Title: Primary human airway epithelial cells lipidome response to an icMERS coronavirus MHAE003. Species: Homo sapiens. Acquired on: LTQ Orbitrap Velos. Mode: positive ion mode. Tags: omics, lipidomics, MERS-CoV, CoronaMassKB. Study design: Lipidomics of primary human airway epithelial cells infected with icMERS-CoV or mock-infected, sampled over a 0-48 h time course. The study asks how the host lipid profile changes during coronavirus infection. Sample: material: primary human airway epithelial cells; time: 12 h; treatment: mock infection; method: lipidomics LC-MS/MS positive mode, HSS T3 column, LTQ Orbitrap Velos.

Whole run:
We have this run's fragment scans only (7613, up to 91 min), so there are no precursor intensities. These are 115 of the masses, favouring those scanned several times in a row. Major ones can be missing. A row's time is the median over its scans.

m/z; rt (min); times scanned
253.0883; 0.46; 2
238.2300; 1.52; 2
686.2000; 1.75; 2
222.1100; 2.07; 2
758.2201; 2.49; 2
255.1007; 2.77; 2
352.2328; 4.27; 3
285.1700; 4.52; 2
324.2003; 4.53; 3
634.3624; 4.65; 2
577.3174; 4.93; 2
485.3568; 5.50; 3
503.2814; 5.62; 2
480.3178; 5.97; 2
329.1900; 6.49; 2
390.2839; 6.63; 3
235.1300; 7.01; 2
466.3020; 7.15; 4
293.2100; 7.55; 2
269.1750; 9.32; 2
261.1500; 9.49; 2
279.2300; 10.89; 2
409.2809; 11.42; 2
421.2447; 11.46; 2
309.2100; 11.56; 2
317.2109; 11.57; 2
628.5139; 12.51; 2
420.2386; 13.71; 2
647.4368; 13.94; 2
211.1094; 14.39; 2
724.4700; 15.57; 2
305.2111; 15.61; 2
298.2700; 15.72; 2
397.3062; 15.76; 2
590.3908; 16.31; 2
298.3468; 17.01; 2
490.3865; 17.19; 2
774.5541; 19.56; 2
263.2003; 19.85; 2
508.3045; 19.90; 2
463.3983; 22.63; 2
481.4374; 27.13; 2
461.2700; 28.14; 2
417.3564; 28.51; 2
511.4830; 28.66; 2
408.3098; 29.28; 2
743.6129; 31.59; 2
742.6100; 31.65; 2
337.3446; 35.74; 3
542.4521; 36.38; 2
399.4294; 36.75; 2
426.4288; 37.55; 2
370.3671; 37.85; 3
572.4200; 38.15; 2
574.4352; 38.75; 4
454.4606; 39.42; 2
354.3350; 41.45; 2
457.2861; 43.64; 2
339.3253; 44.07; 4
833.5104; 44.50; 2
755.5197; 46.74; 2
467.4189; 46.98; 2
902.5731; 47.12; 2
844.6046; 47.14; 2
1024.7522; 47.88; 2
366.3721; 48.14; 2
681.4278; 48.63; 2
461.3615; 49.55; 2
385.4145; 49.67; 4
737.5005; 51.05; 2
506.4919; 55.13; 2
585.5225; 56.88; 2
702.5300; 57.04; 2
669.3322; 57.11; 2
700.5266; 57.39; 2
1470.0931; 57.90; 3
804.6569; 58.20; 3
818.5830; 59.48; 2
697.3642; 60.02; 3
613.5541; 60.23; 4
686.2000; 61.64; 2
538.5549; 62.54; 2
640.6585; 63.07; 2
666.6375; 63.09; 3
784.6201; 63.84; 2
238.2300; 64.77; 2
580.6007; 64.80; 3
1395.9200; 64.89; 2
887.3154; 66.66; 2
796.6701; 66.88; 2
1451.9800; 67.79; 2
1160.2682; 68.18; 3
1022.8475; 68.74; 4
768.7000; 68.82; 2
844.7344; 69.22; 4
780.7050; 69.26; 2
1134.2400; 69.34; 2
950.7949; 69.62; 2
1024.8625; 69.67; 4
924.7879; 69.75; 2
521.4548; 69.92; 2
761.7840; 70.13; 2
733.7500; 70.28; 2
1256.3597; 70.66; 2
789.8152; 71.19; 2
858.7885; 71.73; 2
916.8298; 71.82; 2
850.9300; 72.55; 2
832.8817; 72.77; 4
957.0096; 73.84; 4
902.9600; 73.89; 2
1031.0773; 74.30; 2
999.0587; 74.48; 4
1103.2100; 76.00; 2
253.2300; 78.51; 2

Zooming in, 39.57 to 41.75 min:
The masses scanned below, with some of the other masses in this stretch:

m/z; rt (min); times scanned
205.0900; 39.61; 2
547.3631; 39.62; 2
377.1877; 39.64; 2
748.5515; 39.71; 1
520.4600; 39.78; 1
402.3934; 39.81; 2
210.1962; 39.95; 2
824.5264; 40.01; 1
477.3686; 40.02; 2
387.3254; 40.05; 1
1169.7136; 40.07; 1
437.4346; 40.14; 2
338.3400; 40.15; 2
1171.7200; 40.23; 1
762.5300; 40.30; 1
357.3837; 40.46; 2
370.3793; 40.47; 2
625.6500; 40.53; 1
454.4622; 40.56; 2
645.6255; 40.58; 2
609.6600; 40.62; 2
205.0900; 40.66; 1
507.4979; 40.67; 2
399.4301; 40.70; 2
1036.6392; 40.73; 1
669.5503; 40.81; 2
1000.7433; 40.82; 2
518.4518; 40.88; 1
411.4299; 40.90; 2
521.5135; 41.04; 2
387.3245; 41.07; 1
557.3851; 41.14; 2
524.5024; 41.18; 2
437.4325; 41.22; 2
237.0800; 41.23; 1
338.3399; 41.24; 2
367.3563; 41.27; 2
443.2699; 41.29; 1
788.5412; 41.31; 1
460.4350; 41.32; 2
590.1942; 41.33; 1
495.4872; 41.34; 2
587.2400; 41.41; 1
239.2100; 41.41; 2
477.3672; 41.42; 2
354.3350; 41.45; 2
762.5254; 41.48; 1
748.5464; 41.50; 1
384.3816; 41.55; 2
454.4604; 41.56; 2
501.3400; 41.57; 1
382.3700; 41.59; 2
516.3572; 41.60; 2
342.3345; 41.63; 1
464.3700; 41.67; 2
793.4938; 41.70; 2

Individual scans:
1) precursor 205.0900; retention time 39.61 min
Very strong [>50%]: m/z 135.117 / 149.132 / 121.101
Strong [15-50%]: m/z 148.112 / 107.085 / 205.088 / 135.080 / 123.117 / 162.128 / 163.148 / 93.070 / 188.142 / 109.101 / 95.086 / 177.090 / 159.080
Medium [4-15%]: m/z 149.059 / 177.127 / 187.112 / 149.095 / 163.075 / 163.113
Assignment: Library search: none. No formula scored well. Low-mass fragments fit 123.117 C9H15+, 109.101 C8H13+, 95.086 C7H11+.

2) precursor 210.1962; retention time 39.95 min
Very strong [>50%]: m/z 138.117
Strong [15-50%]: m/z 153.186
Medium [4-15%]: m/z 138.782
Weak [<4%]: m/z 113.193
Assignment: Ion formula C12H24N3+; adduct and structure open. This scan alone may not settle the call. Some main peaks are unassigned, so the spectrum may be mixed.

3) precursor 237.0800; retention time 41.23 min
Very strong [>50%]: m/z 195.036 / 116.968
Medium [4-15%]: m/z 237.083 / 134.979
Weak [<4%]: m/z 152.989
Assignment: Likely inorganic or metal-containing ion. Estimated probability 0.93.

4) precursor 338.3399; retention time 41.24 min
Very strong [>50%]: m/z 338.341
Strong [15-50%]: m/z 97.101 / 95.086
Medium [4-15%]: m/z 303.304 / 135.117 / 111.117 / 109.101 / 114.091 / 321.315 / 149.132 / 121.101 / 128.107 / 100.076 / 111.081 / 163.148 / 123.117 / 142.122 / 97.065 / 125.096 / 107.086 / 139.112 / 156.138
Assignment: A weak lead: FA 22:1 amide, C22H43NO, [M+H]+. Estimated probability 0.60.
Annotated peaks:
  m/z 95.086 C7H11+
  m/z 97.065 C6H9O+
  m/z 97.101 C7H13+
  m/z 100.076 C5H10NO+
  m/z 107.086 C8H11+
  m/z 109.101 C8H13+
  m/z 111.081 C7H11O+
  m/z 111.117 C8H15+
  m/z 114.091 C6H12NO+
  m/z 121.101 C9H13+
  m/z 123.117 C9H15+
  m/z 125.096 C8H13O+
  m/z 128.107 C7H14NO+
  m/z 135.117 C10H15+
  m/z 139.112 C9H15O+
  m/z 142.122 C8H16NO+
  m/z 149.132 C11H17+
  m/z 156.138 C9H18NO+
  m/z 163.148 C12H19+
  m/z 303.304 C22H39+
  m/z 321.315 C22H41O+
  m/z 338.341 C22H44NO+ (precursor)

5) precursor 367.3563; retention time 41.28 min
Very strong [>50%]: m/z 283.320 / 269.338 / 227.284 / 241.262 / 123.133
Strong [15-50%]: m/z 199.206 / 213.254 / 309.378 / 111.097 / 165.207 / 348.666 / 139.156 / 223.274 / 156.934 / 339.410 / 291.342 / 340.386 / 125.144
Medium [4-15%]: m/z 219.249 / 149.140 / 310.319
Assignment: Tentative composition C24H47O2+. Some main peaks are unassigned, so the spectrum may be mixed.

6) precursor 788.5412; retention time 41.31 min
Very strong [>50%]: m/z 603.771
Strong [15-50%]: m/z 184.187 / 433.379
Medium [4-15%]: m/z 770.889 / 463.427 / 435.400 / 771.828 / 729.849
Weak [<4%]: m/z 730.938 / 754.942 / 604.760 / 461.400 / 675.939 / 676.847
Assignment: Tentative composition C42H79NO10P+. Some main peaks are unassigned, so the spectrum may be mixed.

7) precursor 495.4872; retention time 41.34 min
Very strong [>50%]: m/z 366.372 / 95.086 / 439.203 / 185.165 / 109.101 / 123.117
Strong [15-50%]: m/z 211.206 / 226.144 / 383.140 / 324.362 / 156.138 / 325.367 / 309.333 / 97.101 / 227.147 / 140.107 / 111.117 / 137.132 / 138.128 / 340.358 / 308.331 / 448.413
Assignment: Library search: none. No formula scored well. Low-mass fragments fit 138.128 C9H16N+, 137.132 C10H17+, 123.117 C9H15+, 111.117 C8H15+, 109.101 C8H13+, 97.101 C7H13+, 95.086 C7H11+.

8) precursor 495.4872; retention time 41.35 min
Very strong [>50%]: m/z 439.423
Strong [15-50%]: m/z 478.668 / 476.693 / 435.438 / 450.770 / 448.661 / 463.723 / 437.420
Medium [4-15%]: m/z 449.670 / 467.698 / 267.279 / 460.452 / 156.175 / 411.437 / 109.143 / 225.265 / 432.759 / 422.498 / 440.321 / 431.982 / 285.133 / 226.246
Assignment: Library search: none. No formula scored well. Losses from the precursor: H2O + NH3 to 460.452, C4H8 to 439.423. Low-mass fragments fit 156.175 C10H22N+.

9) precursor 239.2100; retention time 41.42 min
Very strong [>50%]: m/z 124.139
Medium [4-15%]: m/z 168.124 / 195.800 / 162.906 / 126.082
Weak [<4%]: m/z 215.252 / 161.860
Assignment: Ion formula C14H27N2O+; adduct and structure open. This scan alone may not settle the call. Some main peaks are unassigned, so the spectrum may be mixed.

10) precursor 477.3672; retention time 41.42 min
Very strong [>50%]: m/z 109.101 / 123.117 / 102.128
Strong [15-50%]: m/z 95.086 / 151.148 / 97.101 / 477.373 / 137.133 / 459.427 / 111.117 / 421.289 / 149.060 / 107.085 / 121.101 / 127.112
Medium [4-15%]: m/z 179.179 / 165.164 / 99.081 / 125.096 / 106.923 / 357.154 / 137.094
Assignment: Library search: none. Candidate ion formulas, none certain: C28H49N2O4+, score 0.41. Low-mass fragments fit 165.164 C12H21+, 151.148 C11H19+, 137.133 C10H17+, 123.117 C9H15+, 111.117 C8H15+, 109.101 C8H13+, 107.085 C8H11+, 102.128 C6H16N+, 97.101 C7H13+, 95.086 C7H11+.

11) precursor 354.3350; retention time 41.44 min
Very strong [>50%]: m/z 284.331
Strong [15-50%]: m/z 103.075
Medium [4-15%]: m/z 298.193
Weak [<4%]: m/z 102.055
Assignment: Ion C22H44NO2+, likely [M+H]+ of C22H43NO2; structure open. Estimated probability 0.73.
Annotated peaks:
  m/z 103.075 C5H11O2+
  m/z 284.331 C19H42N+

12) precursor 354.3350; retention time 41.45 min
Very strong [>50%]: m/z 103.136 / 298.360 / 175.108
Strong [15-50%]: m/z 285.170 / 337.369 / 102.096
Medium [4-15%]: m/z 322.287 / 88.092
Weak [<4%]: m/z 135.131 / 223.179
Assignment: Tentative composition C22H44NO2+. This scan alone may not settle the call. Some main peaks are unassigned, so the spectrum may be mixed.

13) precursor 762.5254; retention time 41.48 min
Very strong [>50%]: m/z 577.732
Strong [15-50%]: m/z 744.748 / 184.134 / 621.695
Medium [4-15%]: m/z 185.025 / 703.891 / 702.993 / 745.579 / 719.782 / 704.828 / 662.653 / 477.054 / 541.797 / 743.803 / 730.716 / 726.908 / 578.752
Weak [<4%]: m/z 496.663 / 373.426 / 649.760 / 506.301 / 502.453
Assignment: Tentative composition C40H77NO10P+. This scan alone may not settle the call. Some main peaks are unassigned, so the spectrum may be mixed.

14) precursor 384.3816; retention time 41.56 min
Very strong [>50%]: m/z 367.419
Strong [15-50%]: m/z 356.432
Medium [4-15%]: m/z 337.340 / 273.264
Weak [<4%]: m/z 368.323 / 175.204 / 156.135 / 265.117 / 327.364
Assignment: Tentative composition C24H50NO2+. Some main peaks are unassigned, so the spectrum may be mixed.

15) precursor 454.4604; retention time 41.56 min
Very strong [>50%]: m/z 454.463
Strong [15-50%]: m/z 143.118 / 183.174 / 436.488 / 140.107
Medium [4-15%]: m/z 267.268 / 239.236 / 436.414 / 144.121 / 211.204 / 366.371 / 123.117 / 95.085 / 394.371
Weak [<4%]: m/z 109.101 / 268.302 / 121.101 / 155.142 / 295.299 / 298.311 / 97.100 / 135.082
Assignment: Tentative composition C29H60NO2+. Another ion of the same compound would help confirm this. Estimated probability 0.80.
Annotated peaks:
  m/z 95.085 C7H11+
  m/z 97.100 C7H13+
  m/z 109.101 C8H13+
  m/z 121.101 C9H13+
  m/z 123.117 C9H15+
  m/z 155.142 C10H19O+
  m/z 183.174 C12H23O+
  m/z 211.204 C14H27O+
  m/z 239.236 C16H31O+
  m/z 267.268 C18H35O+
  m/z 295.299 C20H39O+
  m/z 298.311 C19H40NO+
  m/z 366.371 C24H48NO+
  m/z 454.463 C29H60NO2+ (precursor)

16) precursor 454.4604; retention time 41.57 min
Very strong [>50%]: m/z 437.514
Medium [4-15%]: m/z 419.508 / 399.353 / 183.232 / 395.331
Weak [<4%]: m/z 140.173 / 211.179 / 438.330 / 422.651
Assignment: Tentative composition C29H60NO2+. Another ion of the same compound would help confirm this. Some main peaks are unassigned, so the spectrum may be mixed.

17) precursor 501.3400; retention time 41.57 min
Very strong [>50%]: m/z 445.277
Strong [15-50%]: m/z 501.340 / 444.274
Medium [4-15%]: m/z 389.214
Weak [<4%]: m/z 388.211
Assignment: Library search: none. Candidate ion formulas, none certain: C27H49O8+, score 0.48. Losses from the precursor: C4H8 to 445.277.

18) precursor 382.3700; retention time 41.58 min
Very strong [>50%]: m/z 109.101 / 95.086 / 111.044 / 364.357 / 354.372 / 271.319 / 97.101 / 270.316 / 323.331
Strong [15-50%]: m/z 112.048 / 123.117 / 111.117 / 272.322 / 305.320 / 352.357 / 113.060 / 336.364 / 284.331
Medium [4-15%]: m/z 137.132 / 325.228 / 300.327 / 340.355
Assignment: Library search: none. Candidate ion formulas, none certain: C24H48NO2+, score 0.73. The first would be C24H47NO2 as [M+H]+. If C24H48NO2+: assigned product ions: 364.357 C24H46NO+, 354.372 C23H48NO+, 352.357 C23H46NO+, 340.355 C22H46NO+, 336.364 C23H46N+, 323.331 C22H43O+, 305.320 C22H41+, 300.327 C19H42NO+, 284.331 C19H42N+, 270.316 C18H40N+, 137.132 C10H17+, 123.117 C9H15+, 113.060 C6H9O2+, 111.117 C8H15+, 111.044 C6H7O2+, 109.101 C8H13+, 97.101 C7H13+, 95.086 C7H11+. Losses from the precursor: CH2O2 to 336.364.

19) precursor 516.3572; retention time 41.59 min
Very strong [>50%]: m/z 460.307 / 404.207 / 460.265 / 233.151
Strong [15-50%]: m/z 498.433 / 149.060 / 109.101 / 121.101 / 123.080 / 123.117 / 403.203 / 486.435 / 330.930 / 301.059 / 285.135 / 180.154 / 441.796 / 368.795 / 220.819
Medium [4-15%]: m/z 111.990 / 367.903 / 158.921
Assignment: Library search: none. No formula scored well. Low-mass fragments fit 123.117 C9H15+, 109.101 C8H13+.

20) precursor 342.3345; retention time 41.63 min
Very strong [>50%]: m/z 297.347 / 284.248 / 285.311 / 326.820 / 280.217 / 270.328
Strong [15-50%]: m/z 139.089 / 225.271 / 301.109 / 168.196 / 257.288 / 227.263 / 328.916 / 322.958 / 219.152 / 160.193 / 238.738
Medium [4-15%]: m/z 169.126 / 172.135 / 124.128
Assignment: Tentative composition C21H44NO2+. This scan alone may not settle the call. Some main peaks are unassigned, so the spectrum may be mixed.

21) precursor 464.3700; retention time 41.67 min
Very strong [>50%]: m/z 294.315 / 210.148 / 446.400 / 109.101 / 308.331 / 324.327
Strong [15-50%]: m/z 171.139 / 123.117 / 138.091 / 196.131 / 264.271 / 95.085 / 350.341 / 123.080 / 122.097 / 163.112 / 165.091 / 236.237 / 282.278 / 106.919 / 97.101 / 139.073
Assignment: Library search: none. No formula scored well. Low-mass fragments fit 123.117 C9H15+, 122.097 C8H12N+, 109.101 C8H13+, 97.101 C7H13+, 95.085 C7H11+.

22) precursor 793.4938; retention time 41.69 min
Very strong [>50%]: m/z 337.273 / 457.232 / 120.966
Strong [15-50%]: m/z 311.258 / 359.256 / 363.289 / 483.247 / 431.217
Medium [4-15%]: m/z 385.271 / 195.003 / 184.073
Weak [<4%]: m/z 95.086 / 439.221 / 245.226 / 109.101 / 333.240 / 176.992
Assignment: Tentative composition C42H75NaO10P+.
Annotated peaks:
  m/z 195.003 C3H9NaO6P+

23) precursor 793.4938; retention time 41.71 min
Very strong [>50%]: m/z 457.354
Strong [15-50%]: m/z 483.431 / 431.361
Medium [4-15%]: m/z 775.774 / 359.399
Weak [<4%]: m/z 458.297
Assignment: Tentative composition C42H75NaO10P+.

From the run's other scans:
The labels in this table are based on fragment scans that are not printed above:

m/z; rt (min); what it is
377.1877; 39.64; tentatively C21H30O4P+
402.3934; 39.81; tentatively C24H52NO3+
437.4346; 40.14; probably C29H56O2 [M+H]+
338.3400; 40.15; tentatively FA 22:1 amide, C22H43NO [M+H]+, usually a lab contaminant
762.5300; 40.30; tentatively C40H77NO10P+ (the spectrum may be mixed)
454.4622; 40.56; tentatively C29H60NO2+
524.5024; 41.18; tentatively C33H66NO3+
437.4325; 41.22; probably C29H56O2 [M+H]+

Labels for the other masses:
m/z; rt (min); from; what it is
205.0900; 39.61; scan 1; unknown
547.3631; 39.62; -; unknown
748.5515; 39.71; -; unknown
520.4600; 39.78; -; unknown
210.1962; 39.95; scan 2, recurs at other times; probably C12H24N3+ (the spectrum may be mixed) (perhaps background, or a peak's tail)
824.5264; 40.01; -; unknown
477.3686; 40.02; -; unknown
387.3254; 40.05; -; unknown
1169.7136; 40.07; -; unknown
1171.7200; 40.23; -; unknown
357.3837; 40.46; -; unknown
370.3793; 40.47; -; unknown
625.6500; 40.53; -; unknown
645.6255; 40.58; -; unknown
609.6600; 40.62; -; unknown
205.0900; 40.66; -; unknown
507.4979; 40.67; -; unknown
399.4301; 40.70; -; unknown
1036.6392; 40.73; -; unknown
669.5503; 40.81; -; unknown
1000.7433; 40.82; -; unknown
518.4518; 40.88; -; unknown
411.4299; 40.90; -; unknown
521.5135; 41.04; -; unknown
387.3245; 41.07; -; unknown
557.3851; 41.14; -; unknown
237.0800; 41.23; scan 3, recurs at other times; probably an inorganic or metal-containing ion (perhaps background, or a peak's tail)
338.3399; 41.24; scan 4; tentatively FA 22:1 amide, C22H43NO [M+H]+, usually a lab contaminant
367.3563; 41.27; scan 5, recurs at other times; tentatively C24H47O2+ (the spectrum may be mixed) (perhaps background, or a peak's tail)
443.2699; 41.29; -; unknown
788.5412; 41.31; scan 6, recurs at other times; tentatively C42H79NO10P+ (the spectrum may be mixed) (perhaps background, or a peak's tail)
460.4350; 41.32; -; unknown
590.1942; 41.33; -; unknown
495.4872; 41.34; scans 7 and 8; unknown
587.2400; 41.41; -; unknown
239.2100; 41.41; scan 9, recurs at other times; probably C14H27N2O+ (the spectrum may be mixed) (perhaps background, or a peak's tail)
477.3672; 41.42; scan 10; unknown
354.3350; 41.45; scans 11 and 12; probably C22H43NO2 [M+H]+
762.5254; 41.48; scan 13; tentatively C40H77NO10P+ (the spectrum may be mixed)
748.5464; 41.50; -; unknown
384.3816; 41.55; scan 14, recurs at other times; tentatively C24H50NO2+ (the spectrum may be mixed) (perhaps background, or a peak's tail)
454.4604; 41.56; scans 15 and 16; tentatively C29H60NO2+
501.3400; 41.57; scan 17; unknown
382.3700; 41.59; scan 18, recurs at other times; unknown (perhaps background, or a peak's tail)
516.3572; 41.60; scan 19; unknown
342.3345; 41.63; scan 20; tentatively C21H44NO2+ (the spectrum may be mixed)
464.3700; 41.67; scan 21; unknown
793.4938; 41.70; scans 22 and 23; tentatively C42H75NaO10P+